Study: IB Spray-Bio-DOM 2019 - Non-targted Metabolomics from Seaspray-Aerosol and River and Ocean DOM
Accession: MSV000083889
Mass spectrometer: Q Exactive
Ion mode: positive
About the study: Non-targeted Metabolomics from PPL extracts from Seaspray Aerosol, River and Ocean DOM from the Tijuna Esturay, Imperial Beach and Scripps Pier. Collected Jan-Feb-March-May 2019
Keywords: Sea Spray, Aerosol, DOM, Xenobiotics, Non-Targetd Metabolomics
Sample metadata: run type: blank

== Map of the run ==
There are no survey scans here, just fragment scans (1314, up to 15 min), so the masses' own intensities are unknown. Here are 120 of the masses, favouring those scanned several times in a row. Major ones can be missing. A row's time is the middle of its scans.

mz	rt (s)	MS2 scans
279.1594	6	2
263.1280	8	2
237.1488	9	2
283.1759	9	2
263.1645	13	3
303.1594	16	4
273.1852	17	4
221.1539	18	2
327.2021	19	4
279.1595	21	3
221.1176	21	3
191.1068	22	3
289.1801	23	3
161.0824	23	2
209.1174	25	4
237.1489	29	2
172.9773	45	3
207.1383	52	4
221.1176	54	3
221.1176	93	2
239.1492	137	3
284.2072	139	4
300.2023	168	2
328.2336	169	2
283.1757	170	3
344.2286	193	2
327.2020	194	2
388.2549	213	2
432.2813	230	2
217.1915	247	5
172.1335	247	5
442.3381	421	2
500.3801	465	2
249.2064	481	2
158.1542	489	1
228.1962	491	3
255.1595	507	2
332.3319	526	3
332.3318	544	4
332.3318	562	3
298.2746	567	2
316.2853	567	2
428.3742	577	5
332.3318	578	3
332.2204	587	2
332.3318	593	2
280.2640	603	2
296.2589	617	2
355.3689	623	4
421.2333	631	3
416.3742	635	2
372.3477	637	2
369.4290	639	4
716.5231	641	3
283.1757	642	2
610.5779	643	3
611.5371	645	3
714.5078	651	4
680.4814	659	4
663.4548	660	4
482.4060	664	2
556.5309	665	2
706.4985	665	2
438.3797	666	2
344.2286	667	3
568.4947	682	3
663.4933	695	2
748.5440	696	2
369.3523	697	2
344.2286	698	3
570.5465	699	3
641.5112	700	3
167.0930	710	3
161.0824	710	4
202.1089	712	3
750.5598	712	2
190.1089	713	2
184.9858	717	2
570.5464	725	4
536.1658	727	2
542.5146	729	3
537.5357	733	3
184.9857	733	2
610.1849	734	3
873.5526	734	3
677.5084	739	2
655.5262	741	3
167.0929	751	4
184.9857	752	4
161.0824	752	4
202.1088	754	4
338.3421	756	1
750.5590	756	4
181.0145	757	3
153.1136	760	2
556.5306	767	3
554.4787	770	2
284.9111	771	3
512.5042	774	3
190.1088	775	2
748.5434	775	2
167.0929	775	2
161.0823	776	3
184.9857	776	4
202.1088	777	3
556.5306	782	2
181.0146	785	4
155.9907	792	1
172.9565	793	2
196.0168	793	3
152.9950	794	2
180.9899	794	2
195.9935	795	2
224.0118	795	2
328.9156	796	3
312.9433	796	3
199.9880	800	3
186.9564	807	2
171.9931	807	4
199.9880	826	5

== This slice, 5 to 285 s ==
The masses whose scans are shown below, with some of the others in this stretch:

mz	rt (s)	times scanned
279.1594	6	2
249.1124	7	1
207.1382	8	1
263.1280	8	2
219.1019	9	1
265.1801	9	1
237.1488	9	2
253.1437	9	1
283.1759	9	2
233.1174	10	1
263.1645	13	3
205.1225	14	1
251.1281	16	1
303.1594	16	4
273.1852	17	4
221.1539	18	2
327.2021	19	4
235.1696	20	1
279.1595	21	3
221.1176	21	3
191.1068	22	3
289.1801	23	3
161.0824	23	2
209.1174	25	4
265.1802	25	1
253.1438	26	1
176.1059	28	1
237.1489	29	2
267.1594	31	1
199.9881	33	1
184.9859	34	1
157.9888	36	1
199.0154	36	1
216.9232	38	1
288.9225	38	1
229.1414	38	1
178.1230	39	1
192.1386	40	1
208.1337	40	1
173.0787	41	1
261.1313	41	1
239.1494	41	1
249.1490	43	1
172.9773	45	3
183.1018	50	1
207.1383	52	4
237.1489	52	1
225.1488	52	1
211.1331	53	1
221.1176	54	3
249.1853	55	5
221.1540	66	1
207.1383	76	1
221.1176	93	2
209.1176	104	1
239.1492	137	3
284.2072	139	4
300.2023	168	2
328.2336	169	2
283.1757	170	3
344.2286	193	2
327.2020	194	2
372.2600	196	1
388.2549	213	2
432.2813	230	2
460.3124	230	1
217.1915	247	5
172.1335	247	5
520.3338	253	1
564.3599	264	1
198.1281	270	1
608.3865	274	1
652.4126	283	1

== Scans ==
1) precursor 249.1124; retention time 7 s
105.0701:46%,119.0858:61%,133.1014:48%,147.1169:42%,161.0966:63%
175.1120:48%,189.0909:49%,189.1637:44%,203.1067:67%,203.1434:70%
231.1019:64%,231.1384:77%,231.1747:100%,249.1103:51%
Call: Tentative composition C14H17O4+.
Annotated peaks:
  105.0701 C8H9+
  119.0858 C9H11+
  133.1014 C10H13+
  147.1169 C11H15+
  161.0966 C11H13O+ (loss of C3H4O3)
  175.1120 C12H15O+ (loss of C2H2O3)
  189.0909 C12H13O2+ (loss of C2H4O2)
  203.1067 C13H15O2+ (loss of CH2O2)
  231.1019 C14H15O3+ (loss of H2O)
  249.1103 C14H17O4+ (precursor)

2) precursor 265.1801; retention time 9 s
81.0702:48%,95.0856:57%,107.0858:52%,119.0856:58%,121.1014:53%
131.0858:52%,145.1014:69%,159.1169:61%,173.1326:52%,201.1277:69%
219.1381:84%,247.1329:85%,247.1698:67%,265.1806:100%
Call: Composition C16H25O3+; not identified further.
Annotated peaks:
  81.0702 C6H9+
  95.0856 C7H11+
  107.0858 C8H11+
  119.0856 C9H11+
  121.1014 C9H13+
  131.0858 C10H11+
  145.1014 C11H13+
  159.1169 C12H15+
  173.1326 C13H17+ (loss of C3H8O3)
  201.1277 C14H17O+
  219.1381 C14H19O2+ (loss of C2H6O)
  247.1698 C16H23O2+ (loss of H2O)
  265.1806 C16H25O3+ (precursor)

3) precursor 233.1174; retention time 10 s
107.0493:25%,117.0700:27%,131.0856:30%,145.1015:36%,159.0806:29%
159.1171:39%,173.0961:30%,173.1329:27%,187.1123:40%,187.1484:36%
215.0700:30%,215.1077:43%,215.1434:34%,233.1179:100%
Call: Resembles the [M+H-H2O]+ spectrum of parthenolide (C=C1C(=O)OC2C1CCC(C)=CCCC1(C)OC21, m/z 231.1380); the precursor differs by +O -CH2. That gives C14H17O3+. The formula is firmer than the structure.
Annotated peaks:
  107.0493 C7H7O+
  117.0700 C9H9+
  131.0856 C10H11+
  145.1015 C11H13+ (loss of C3H4O3)
  159.0806 C11H11O+ (loss of C3H6O2)
  159.1171 C12H15+ (loss of C2H2O3)
  173.0961 C12H13O+ (loss of C2H4O2)
  187.1123 C13H15O+ (loss of CH2O2)
  215.1077 C14H15O2+ (loss of H2O)
  233.1179 C14H17O3+ (precursor)

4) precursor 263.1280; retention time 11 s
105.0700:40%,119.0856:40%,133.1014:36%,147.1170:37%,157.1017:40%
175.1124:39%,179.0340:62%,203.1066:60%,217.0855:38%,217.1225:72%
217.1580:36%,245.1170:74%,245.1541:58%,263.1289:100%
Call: Composition C15H19O4+; not identified further.
Annotated peaks:
  105.0700 C8H9+
  119.0856 C9H11+
  133.1014 C10H13+
  147.1170 C11H15+
  157.1017 C12H13+
  175.1124 C12H15O+ (loss of C3H4O3)
  179.0340 C9H7O4+ (loss of C6H12)
  203.1066 C13H15O2+ (loss of C2H4O2)
  217.0855 C13H13O3+ (loss of C2H6O)
  217.1225 C14H17O2+ (loss of CH2O2)
  245.1170 C15H17O3+ (loss of H2O)
  263.1289 C15H19O4+ (precursor)

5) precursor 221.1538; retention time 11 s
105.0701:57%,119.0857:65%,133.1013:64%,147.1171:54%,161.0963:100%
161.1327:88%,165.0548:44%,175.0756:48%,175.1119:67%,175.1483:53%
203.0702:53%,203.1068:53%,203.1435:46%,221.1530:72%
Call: Composition C14H21O2+; not identified further.
Annotated peaks:
  105.0701 C8H9+
  119.0857 C9H11+
  133.1013 C10H13+ (loss of C4H8O2)
  147.1171 C11H15+ (loss of C3H6O2)
  161.0963 C11H13O+ (loss of C3H8O)
  161.1327 C12H17+ (loss of C2H4O2)
  175.1119 C12H15O+ (loss of C2H6O)
  175.1483 C13H19+ (loss of CH2O2)
  203.1435 C14H19O+ (loss of H2O)
  221.1530 C14H21O2+ (precursor)

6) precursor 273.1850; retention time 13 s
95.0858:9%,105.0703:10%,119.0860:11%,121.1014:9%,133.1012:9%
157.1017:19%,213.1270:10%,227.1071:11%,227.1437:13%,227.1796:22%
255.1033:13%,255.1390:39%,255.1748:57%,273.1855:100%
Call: Composition C18H25O2+; not identified further.
Annotated peaks:
  95.0858 C7H11+
  105.0703 C8H9+
  119.0860 C9H11+
  121.1014 C9H13+
  133.1012 C10H13+
  157.1017 C12H13+
  213.1270 C15H17O+ (loss of C3H8O)
  227.1437 C16H19O+ (loss of C2H6O)
  227.1796 C17H23+ (loss of CH2O2)
  255.1748 C18H23O+ (loss of H2O)
  273.1855 C18H25O2+ (precursor)

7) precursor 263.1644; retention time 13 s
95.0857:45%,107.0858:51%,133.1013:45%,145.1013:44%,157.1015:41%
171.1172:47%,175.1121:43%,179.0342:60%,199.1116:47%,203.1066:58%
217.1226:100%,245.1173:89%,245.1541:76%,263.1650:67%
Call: Composition C16H23O3+; not identified further.
Annotated peaks:
  95.0857 C7H11+
  107.0858 C8H11+
  133.1013 C10H13+
  145.1013 C11H13+
  157.1015 C12H13+
  171.1172 C13H15+ (loss of C3H8O3)
  175.1121 C12H15O+ (loss of C4H8O2)
  199.1116 C14H15O+
  203.1066 C13H15O2+ (loss of C3H8O)
  217.1226 C14H17O2+ (loss of C2H6O)
  245.1541 C16H21O2+ (loss of H2O)
  263.1650 C16H23O3+ (precursor)

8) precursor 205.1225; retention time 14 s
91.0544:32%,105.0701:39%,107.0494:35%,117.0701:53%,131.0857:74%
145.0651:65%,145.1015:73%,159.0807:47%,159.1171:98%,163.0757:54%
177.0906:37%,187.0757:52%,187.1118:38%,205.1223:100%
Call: Composition C13H17O2+; not identified further.
Annotated peaks:
  91.0544 C7H7+
  105.0701 C8H9+
  107.0494 C7H7O+ (loss of C6H10O)
  117.0701 C9H9+ (loss of C4H8O2)
  131.0857 C10H11+ (loss of C3H6O2)
  145.0651 C10H9O+ (loss of C3H8O)
  145.1015 C11H13+ (loss of C2H4O2)
  159.0807 C11H11O+ (loss of C2H6O)
  159.1171 C12H15+ (loss of CH2O2)
  163.0757 C10H11O2+ (loss of C3H6)
  177.0906 C11H13O2+ (loss of C2H4)
  187.1118 C13H15O+ (loss of H2O)
  205.1223 C13H17O2+ (precursor)

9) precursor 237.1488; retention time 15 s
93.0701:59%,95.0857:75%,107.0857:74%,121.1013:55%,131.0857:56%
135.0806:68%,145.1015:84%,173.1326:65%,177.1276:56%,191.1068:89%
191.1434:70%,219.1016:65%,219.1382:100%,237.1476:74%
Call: Ion C14H21O3+, likely [M+H]+ of C14H20O3; structure open.
Annotated peaks:
  93.0701 C7H9+
  95.0857 C7H11+
  107.0857 C8H11+
  121.1013 C9H13+
  131.0857 C10H11+
  135.0806 C9H11O+
  145.1015 C11H13+ (loss of C3H8O3)
  173.1326 C13H17+ (loss of CH2O2 + H2O)
  177.1276 C12H17O+ (loss of C2H4O2)
  191.1068 C12H15O2+ (loss of C2H6O)
  191.1434 C13H19O+ (loss of CH2O2)
  219.1382 C14H19O2+ (loss of H2O)
  237.1476 C14H21O3+ (precursor)

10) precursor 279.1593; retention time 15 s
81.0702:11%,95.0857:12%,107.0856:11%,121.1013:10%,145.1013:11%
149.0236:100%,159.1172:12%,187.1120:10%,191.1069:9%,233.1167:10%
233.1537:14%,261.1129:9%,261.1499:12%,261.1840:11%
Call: Composition C16H23O4+; not identified further.
Annotated peaks:
  81.0702 C6H9+
  95.0857 C7H11+
  107.0856 C8H11+
  121.1013 C9H13+
  145.1013 C11H13+
  149.0236 C8H5O3+
  159.1172 C12H15+
  187.1120 C13H15O+ (loss of C3H8O3)
  191.1069 C12H15O2+ (loss of C4H8O2)
  233.1167 C14H17O3+ (loss of C2H6O)
  233.1537 C15H21O2+ (loss of CH2O2)
  261.1499 C16H21O3+ (loss of H2O)

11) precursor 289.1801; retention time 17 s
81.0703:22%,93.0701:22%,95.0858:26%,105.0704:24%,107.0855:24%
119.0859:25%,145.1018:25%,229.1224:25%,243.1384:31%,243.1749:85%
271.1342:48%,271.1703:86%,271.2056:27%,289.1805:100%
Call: Composition C18H25O3+; not identified further.
Annotated peaks:
  81.0703 C6H9+
  93.0701 C7H9+
  95.0858 C7H11+
  105.0704 C8H9+
  107.0855 C8H11+
  119.0859 C9H11+
  145.1018 C11H13+
  229.1224 C15H17O2+ (loss of C3H8O)
  243.1384 C16H19O2+ (loss of C2H6O)
  243.1749 C17H23O+ (loss of CH2O2)
  271.1703 C18H23O2+ (loss of H2O)
  289.1805 C18H25O3+ (precursor)

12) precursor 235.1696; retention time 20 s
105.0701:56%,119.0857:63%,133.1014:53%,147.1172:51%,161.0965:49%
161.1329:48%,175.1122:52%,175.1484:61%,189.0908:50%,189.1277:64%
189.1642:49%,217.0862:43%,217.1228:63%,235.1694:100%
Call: Composition C15H23O2+; not identified further.
Annotated peaks:
  105.0701 C8H9+
  119.0857 C9H11+
  133.1014 C10H13+
  147.1172 C11H15+ (loss of C4H8O2)
  161.0965 C11H13O+ (loss of C4H10O)
  161.1329 C12H17+ (loss of C3H6O2)
  175.1122 C12H15O+ (loss of C3H8O)
  175.1484 C13H19+ (loss of C2H4O2)
  189.1277 C13H17O+ (loss of C2H6O)
  189.1642 C14H21+ (loss of CH2O2)
  235.1694 C15H23O2+ (precursor)

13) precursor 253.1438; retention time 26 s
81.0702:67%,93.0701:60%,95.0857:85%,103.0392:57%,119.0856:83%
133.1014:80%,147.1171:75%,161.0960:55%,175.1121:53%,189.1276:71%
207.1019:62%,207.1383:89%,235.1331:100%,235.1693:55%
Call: Composition C14H21O4+; not identified further.
Annotated peaks:
  81.0702 C6H9+
  93.0701 C7H9+
  95.0857 C7H11+
  103.0392 C4H7O3+
  119.0856 C9H11+
  133.1014 C10H13+
  147.1171 C11H15+
  161.0960 C11H13O+ (loss of C3H8O3)
  175.1121 C12H15O+ (loss of C2H6O3)
  189.1276 C13H17O+ (loss of CH2O2 + H2O)
  207.1019 C12H15O3+ (loss of C2H6O)
  207.1383 C13H19O2+ (loss of CH2O2)
  235.1331 C14H19O3+ (loss of H2O)

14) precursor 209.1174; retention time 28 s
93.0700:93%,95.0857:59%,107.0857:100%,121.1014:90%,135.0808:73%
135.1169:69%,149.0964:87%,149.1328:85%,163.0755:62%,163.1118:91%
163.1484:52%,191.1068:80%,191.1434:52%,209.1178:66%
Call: Ion C12H17O3+, likely [M+H]+ of C12H16O3; structure open.
Annotated peaks:
  93.0700 C7H9+
  95.0857 C7H11+
  107.0857 C8H11+
  121.1014 C9H13+ (loss of C3H4O3)
  135.0808 C9H11O+ (loss of C3H6O2)
  135.1169 C10H15+ (loss of C2H2O3)
  149.0964 C10H13O+ (loss of C2H4O2)
  163.0755 C10H11O2+ (loss of C2H6O)
  163.1118 C11H15O+ (loss of CH2O2)
  191.1068 C12H15O2+ (loss of H2O)
  209.1178 C12H17O3+ (precursor)

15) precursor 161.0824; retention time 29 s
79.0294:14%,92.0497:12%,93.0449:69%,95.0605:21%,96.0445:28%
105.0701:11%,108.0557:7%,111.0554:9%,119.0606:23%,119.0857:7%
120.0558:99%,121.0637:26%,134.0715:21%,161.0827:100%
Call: Composition C8H9N4+; not identified further.
Annotated peaks:
  79.0294 C4H3N2+ (loss of C4H6N2)
  92.0497 C6H6N+ (loss of C2H3N3)
  93.0449 C5H5N2+ (loss of C3H4N2)
  95.0605 C5H7N2+ (loss of C3H2N2)
  108.0557 C5H6N3+ (loss of C3H3N)
  119.0606 C7H7N2+ (loss of CH2N2)
  120.0558 C6H6N3+ (loss of C2H3N)
  121.0637 C6H7N3+•
  134.0715 C7H8N3+ (loss of HCN)
  161.0827 C8H9N4+ (precursor)

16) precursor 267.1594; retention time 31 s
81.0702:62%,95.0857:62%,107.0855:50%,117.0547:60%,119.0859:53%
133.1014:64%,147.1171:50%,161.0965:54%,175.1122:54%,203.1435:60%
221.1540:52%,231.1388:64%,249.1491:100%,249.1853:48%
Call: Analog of parthenolide (C=C1C(=O)OC2C1CCC(C)=CCCC1(C)OC21); mass difference +18.0106, +H2O. Ion formula C15H23O4+. Treat the relationship as a lead only.
Annotated peaks:
  81.0702 C6H9+
  95.0857 C7H11+
  107.0855 C8H11+
  119.0859 C9H11+
  133.1014 C10H13+
  147.1171 C11H15+
  161.0965 C11H13O+
  175.1122 C12H15O+ (loss of C3H8O3)
  203.1435 C14H19O+ (loss of CH2O2 + H2O)
  221.1540 C14H21O2+ (loss of CH2O2)
  231.1388 C15H19O2+ (loss of 2 H2O)
  249.1491 C15H21O3+ (loss of H2O)

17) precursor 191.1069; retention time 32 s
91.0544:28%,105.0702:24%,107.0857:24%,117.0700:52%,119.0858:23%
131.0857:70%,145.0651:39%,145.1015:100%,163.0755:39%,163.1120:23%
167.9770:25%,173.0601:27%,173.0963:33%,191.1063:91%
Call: Elutes with scan 14, and the two masses fit one molecule, C12H16O3, as [M+H]+ there and [M+H-H2O]+ here. The ion is then C12H15O2+.
Annotated peaks:
  91.0544 C7H7+
  105.0702 C8H9+ (loss of C4H6O2)
  107.0857 C8H11+ (loss of C4H4O2)
  117.0700 C9H9+ (loss of C3H6O2)
  119.0858 C9H11+ (loss of C3H4O2)
  131.0857 C10H11+ (loss of C2H4O2)
  145.0651 C10H9O+ (loss of C2H6O)
  145.1015 C11H13+ (loss of CH2O2)
  163.0755 C10H11O2+ (loss of C2H4)
  163.1120 C11H15O+ (loss of CO)
  173.0963 C12H13O+ (loss of H2O)
  191.1063 C12H15O2+ (precursor)

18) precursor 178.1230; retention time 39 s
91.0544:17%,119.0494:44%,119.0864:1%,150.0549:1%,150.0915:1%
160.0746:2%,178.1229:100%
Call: Composition C11H16NO+; not identified further.
Annotated peaks:
  91.0544 C7H7+ (loss of C4H9NO)
  119.0494 C8H7O+ (loss of C3H9N)
  178.1229 C11H16NO+ (precursor)
Possible structures for C11H16NO [M]+ (probability):
  0.12 [(E)-2-(4-hydroxyphenyl)ethenyl]-trimethylazanium, C[N+](C)(C)C=Cc1ccc(O)cc1
  0.10 trimethyl(phenacyl)azanium, C[N+](C)(C)CC(=O)c1ccccc1
  0.06 trimethyl-(4-methylbenzoyl)azanium, Cc1ccc(C(=O)[N+](C)(C)C)cc1
  0.05 (2-formylphenyl)methyl-trimethylazanium, C[N+](C)(C)Cc1ccccc1C=O
  0.67 other

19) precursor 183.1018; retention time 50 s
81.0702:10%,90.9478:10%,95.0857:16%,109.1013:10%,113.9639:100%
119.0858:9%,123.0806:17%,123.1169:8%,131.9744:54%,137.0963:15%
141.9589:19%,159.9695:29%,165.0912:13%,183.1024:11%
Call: Tentative composition C10H15O3+. Some main peaks are unassigned, so the spectrum may be mixed.

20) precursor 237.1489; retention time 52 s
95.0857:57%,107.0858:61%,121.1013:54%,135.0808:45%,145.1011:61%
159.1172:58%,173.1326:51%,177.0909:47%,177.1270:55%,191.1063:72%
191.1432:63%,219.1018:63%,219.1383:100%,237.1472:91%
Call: Mass differences fit H2O to 219.1383, CH2O2 to 191.1432, C2H6O to 191.1063, C2H4O2 to 177.1270. Fragments with one fitting formula: 173.1326 C13H17+, 159.1172 C12H15+, 145.1011 C11H13+, 135.0808 C9H11O+, 121.1013 C9H13+, 107.0858 C8H11+, 95.0857 C7H11+. No confident formula. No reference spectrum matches.

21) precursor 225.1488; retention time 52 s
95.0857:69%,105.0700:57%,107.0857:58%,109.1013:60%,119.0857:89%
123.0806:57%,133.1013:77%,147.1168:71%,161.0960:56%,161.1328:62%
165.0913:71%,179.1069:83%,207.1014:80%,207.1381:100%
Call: Ion C13H21O3+, likely [M+H]+ of C13H20O3; structure open.
Annotated peaks:
  95.0857 C7H11+
  105.0700 C8H9+
  107.0857 C8H11+
  109.1013 C8H13+
  119.0857 C9H11+
  123.0806 C8H11O+
  133.1013 C10H13+ (loss of C3H8O3)
  147.1168 C11H15+ (loss of C2H6O3)
  161.0960 C11H13O+
  161.1328 C12H17+ (loss of CH2O2 + H2O)
  165.0913 C10H13O2+ (loss of C3H8O)
  179.1069 C11H15O2+ (loss of C2H6O)
  207.1381 C13H19O2+ (loss of H2O)

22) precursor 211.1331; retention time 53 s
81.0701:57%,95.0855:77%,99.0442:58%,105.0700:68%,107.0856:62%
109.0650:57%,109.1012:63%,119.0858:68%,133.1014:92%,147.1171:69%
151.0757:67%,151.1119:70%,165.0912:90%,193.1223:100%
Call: Ion C12H19O3+, likely [M+H]+ of C12H18O3; structure open.
Annotated peaks:
  81.0701 C6H9+
  95.0855 C7H11+
  99.0442 C5H7O2+
  105.0700 C8H9+
  107.0856 C8H11+
  109.0650 C7H9O+
  109.1012 C8H13+
  119.0858 C9H11+ (loss of C3H8O3)
  133.1014 C10H13+ (loss of C2H6O3)
  147.1171 C11H15+ (loss of CH2O2 + H2O)
  151.0757 C9H11O2+ (loss of C3H8O)
  151.1119 C10H15O+ (loss of C2H4O2)
  165.0912 C10H13O2+ (loss of C2H6O)
  193.1223 C12H17O2+ (loss of H2O)

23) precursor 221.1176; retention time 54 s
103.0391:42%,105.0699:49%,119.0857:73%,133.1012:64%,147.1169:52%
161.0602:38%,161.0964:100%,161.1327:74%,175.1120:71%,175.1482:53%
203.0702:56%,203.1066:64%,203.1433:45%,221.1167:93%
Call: Ion C13H17O3+, likely [M+H]+ of C13H16O3; structure open.
Annotated peaks:
  103.0391 C4H7O3+
  105.0699 C8H9+
  119.0857 C9H11+
  133.1012 C10H13+ (loss of C3H4O3)
  147.1169 C11H15+ (loss of C2H2O3)
  161.0602 C10H9O2+ (loss of C3H8O)
  161.0964 C11H13O+ (loss of C2H4O2)
  175.1120 C12H15O+ (loss of CH2O2)
  203.1066 C13H15O2+ (loss of H2O)
  221.1167 C13H17O3+ (precursor)

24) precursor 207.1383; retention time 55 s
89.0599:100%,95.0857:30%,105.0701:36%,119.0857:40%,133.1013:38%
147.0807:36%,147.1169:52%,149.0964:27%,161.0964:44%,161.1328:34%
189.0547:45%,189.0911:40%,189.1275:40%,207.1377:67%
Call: Appears at about the same time as scan 21, and the two masses fit one molecule, C13H20O3, as [M+H]+ there and [M+H-H2O]+ here. That would make the ion C13H19O2+.
Annotated peaks:
  95.0857 C7H11+
  105.0701 C8H9+
  119.0857 C9H11+ (loss of C4H8O2)
  133.1013 C10H13+ (loss of C3H6O2)
  147.0807 C10H11O+ (loss of C3H8O)
  147.1169 C11H15+ (loss of C2H4O2)
  149.0964 C10H13O+ (loss of C3H6O)
  161.0964 C11H13O+ (loss of C2H6O)
  161.1328 C12H17+ (loss of CH2O2)
  189.1275 C13H17O+ (loss of H2O)
  207.1377 C13H19O2+ (precursor)

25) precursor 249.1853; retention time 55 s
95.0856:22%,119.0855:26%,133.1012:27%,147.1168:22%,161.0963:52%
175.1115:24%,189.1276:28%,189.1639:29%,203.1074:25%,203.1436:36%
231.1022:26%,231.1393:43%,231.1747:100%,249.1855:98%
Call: Composition C16H25O2+; not identified further.
Annotated peaks:
  95.0856 C7H11+
  119.0855 C9H11+
  133.1012 C10H13+
  147.1168 C11H15+
  161.0963 C11H13O+ (loss of C5H12O)
  175.1115 C12H15O+ (loss of C4H10O)
  189.1276 C13H17O+ (loss of C3H8O)
  189.1639 C14H21+ (loss of C2H4O2)
  203.1436 C14H19O+ (loss of C2H6O)
  231.1747 C16H23O+ (loss of H2O)
  249.1855 C16H25O2+ (precursor)

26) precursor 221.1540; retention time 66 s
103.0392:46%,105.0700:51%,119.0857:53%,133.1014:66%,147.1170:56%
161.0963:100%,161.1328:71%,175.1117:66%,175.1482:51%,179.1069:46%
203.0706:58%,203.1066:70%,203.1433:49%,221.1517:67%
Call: Mass differences fit H2O to 203.1433, CH2O2 to 175.1482, C2H6O to 175.1117, C2H4O2 to 161.1328. Fragments with one fitting formula: 161.1328 C12H17+, 147.1170 C11H15+, 133.1014 C10H13+, 119.0857 C9H11+, 105.0700 C8H9+. No confident formula. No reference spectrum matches.

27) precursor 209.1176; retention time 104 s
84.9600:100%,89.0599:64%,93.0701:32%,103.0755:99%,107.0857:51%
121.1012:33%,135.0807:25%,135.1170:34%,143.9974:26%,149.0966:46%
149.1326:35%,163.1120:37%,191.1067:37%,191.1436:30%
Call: Ion C12H17O3+, likely [M+H]+ of C12H16O3; structure open.
Annotated peaks:
  93.0701 C7H9+
  103.0755 C5H11O2+
  107.0857 C8H11+
  121.1012 C9H13+ (loss of C3H4O3)
  135.0807 C9H11O+ (loss of C3H6O2)
  135.1170 C10H15+ (loss of C2H2O3)
  149.0966 C10H13O+ (loss of C2H4O2)
  163.1120 C11H15O+ (loss of CH2O2)
  191.1067 C12H15O2+ (loss of H2O)

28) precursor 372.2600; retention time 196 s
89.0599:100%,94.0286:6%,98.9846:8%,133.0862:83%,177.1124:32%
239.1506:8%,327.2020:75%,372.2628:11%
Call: Ion C16H38NO8+, likely [M+NH4]+ of C16H34O8; structure open. Likely class: Organooxygen compounds.
Annotated peaks:
  89.0599 C4H9O2+
  133.0862 C6H13O3+
  177.1124 C8H17O4+
  327.2020 C14H31O8+ (loss of C2H7N)
  372.2628 C16H38NO8+ (precursor)
Possible structures for C16H34O8 [M+NH4]+ (probability):
  0.20 CCOCCOCCOCCOCCOCCOCCOCCO
  0.80 other

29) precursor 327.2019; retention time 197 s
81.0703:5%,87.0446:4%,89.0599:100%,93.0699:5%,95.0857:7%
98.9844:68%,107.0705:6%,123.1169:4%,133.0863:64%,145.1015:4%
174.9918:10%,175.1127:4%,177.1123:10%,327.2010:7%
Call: [M+H]+ of C14H30O8: heptaethylene glycol, OCCOCCOCCOCCOCCOCCOCCO. Likely class: Organooxygen compounds.
Annotated peaks:
  81.0703 C6H9+
  87.0446 C4H7O2+
  89.0599 C4H9O2+
  93.0699 C7H9+
  95.0857 C7H11+
  107.0705 C4H11O3+
  133.0863 C6H13O3+
  145.1015 C11H13+
  177.1123 C8H17O4+
  327.2010 C14H31O8+ (precursor)
Possible structures for C14H30O8 [M+H]+ (probability):
  0.91 heptaethylene glycol, OCCOCCOCCOCCOCCOCCOCCO
  0.09 other

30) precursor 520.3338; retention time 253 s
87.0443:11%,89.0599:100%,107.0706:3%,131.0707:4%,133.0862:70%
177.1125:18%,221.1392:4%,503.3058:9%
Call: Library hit: undecaethylene glycol; C22H46O12; [M+NH4]+; OCCOCCOCCOCCOCCOCCOCCOCCOCCOCCOCCO.
Annotated peaks:
  87.0443 C4H7O2+
  89.0599 C4H9O2+
  131.0707 C6H11O3+
  133.0862 C6H13O3+
  177.1125 C8H17O4+
  221.1392 C10H21O5+
  503.3058 C22H47O12+ (loss of NH3)

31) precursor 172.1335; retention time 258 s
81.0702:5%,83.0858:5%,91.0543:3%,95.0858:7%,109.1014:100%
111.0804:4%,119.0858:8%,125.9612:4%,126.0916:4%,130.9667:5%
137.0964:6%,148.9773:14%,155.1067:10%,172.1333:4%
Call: Composition C9H18NO2+; not identified further.
Annotated peaks:
  81.0702 C6H9+ (loss of C3H9NO2)
  83.0858 C6H11+ (loss of C3H7NO2)
  95.0858 C7H11+ (loss of C2H7NO2)
  109.1014 C8H13+ (loss of CH5NO2)
  119.0858 C9H11+ (loss of 2 H2O + NH3)
  137.0964 C9H13O+ (loss of H2O + NH3)
  155.1067 C9H15O2+ (loss of NH3)
  172.1333 C9H18NO2+ (precursor)

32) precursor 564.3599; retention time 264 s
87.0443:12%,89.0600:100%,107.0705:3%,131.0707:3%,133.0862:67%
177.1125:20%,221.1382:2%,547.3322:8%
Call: [M+NH4]+ of dodecaethylene glycol (C24H50O13); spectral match. OCCOCCOCCOCCOCCOCCOCCOCCOCCOCCOCCOCCO.
Annotated peaks:
  87.0443 C4H7O2+
  89.0600 C4H9O2+
  131.0707 C6H11O3+
  133.0862 C6H13O3+
  177.1125 C8H17O4+
  221.1382 C10H21O5+
  547.3322 C24H51O13+ (loss of NH3)

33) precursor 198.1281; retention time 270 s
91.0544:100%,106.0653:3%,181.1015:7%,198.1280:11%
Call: Composition C14H16N+; not identified further. Likely class: Benzene and substituted derivatives.
Annotated peaks:
  91.0544 C7H7+
  181.1015 C14H13+ (loss of NH3)
  198.1280 C14H16N+ (precursor)

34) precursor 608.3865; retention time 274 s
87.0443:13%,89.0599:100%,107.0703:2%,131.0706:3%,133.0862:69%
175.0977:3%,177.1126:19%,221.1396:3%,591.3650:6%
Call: Level 3: C26H54O14 | [M+NH4]+ | HO-PEG13-OH or isomer | OCCOCCOCCOCCOCCOCCOCCOCCOCCOCCOCCOCCOCCO.
Annotated peaks:
  87.0443 C4H7O2+
  89.0599 C4H9O2+
  133.0862 C6H13O3+
  177.1126 C8H17O4+
  221.1396 C10H21O5+

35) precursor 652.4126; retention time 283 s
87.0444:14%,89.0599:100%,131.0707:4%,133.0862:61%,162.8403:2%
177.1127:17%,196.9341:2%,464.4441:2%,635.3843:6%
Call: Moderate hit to HO-PEG14-OH, C(COCCOCCOCCOCCOCCOCCOCCOCCOCCOCCOCCOCCO)OCCO; C28H58O15 as [M+NH4]+. The formula is firmer than the structure.
Annotated peaks:
  87.0444 C4H7O2+
  89.0599 C4H9O2+
  131.0707 C6H11O3+
  133.0862 C6H13O3+
  177.1127 C8H17O4+

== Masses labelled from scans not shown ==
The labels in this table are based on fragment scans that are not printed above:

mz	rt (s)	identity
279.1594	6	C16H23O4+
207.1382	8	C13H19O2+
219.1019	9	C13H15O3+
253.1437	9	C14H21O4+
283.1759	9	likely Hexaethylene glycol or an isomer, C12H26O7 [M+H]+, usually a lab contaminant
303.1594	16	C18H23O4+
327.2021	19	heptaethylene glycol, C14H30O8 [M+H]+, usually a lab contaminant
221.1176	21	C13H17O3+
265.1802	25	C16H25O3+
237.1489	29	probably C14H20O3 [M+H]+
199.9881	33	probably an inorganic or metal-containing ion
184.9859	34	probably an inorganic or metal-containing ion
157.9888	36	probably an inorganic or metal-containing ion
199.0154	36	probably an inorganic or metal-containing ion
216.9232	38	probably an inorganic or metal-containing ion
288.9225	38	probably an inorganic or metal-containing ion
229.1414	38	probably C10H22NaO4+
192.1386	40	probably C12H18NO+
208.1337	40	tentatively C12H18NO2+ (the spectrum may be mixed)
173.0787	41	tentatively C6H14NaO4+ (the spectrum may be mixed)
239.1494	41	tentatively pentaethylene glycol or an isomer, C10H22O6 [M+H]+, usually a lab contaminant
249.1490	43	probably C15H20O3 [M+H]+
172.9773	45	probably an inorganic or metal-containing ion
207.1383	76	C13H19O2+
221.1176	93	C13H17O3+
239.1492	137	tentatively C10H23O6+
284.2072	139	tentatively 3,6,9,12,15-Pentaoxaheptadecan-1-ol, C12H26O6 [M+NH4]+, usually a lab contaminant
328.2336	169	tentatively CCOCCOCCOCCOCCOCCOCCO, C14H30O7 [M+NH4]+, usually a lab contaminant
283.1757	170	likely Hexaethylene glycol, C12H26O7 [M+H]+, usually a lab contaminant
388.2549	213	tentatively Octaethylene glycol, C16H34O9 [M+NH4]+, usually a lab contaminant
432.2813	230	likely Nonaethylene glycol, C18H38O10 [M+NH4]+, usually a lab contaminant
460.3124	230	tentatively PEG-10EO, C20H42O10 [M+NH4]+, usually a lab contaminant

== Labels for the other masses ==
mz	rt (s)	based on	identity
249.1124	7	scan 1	tentatively C14H17O4+
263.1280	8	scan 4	C15H19O4+
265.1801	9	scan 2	C16H25O3+
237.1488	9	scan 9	probably C14H20O3 [M+H]+
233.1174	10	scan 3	C14H17O3+
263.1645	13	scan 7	C16H23O3+
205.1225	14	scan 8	C13H17O2+
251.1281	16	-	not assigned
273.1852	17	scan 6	C18H25O2+
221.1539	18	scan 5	C14H21O2+
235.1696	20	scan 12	C15H23O2+
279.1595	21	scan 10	C16H23O4+
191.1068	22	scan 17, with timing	probably [M+H-H2O]+ of the molecule that gives 209.1174 (C12H16O3)
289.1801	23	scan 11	C18H25O3+
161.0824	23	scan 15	C8H9N4+
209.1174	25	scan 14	probably C12H16O3 [M+H]+
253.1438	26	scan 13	C14H21O4+
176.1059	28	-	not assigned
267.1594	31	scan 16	C15H23O4+
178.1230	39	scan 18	C11H16NO+
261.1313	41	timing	probably [M+Na]+ of the molecule that gives 239.1494 (tentatively pentaethylene glycol or an isomer), usually a lab contaminant
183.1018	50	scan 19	tentatively C10H15O3+ (the spectrum may be mixed)
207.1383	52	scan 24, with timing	probably [M+H-H2O]+ of the molecule that gives 225.1488 (C13H20O3)
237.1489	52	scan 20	not assigned
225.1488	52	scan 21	probably C13H20O3 [M+H]+
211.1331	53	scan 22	probably C12H18O3 [M+H]+
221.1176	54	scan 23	probably C13H16O3 [M+H]+
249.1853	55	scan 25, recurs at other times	C16H25O2+ (perhaps background, or a peak's tail)
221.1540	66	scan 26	not assigned
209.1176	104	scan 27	probably C12H16O3 [M+H]+
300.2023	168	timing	probably [M+NH4]+ of the molecule that gives 283.1757 (likely Hexaethylene glycol), usually a lab contaminant
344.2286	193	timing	probably [M+NH4]+ of the molecule that gives 327.2020 (heptaethylene glycol), usually a lab contaminant
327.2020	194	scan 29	heptaethylene glycol, C14H30O8 [M+H]+, usually a lab contaminant
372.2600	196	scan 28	probably C16H34O8 [M+NH4]+
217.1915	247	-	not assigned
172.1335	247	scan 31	C9H18NO2+
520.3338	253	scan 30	putatively undecaethylene glycol, C22H46O12 [M+NH4]+, usually a lab contaminant
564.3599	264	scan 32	putatively dodecaethylene glycol, C24H50O13 [M+NH4]+, usually a lab contaminant
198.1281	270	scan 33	C14H16N+
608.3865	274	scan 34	tentatively HO-PEG13-OH or an isomer, C26H54O14 [M+NH4]+, usually a lab contaminant
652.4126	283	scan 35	tentatively HO-PEG14-OH or an isomer, C28H58O15 [M+NH4]+, usually a lab contaminant

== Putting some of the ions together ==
- At 25 s, 2 masses probably come from one molecule, C12H16O3: 209.1174 [M+H]+ and 191.1068 [M+H-H2O]+.
- At 41 s, 2 masses probably come from one molecule, tentatively pentaethylene glycol or an isomer (C10H22O6), usually a lab contaminant: 239.1494 [M+H]+ and 261.1313 [M+Na]+.
- At 52 s, 2 masses probably come from one molecule, C13H20O3: 225.1488 [M+H]+ and 207.1383 [M+H-H2O]+.
- At 170 s, 2 masses probably come from one molecule, likely Hexaethylene glycol (C12H26O7), usually a lab contaminant: 283.1757 [M+H]+ and 300.2023 [M+NH4]+.
- At 194 s, 2 masses probably come from one molecule, heptaethylene glycol (C14H30O8), usually a lab contaminant: 327.2020 [M+H]+ and 344.2286 [M+NH4]+.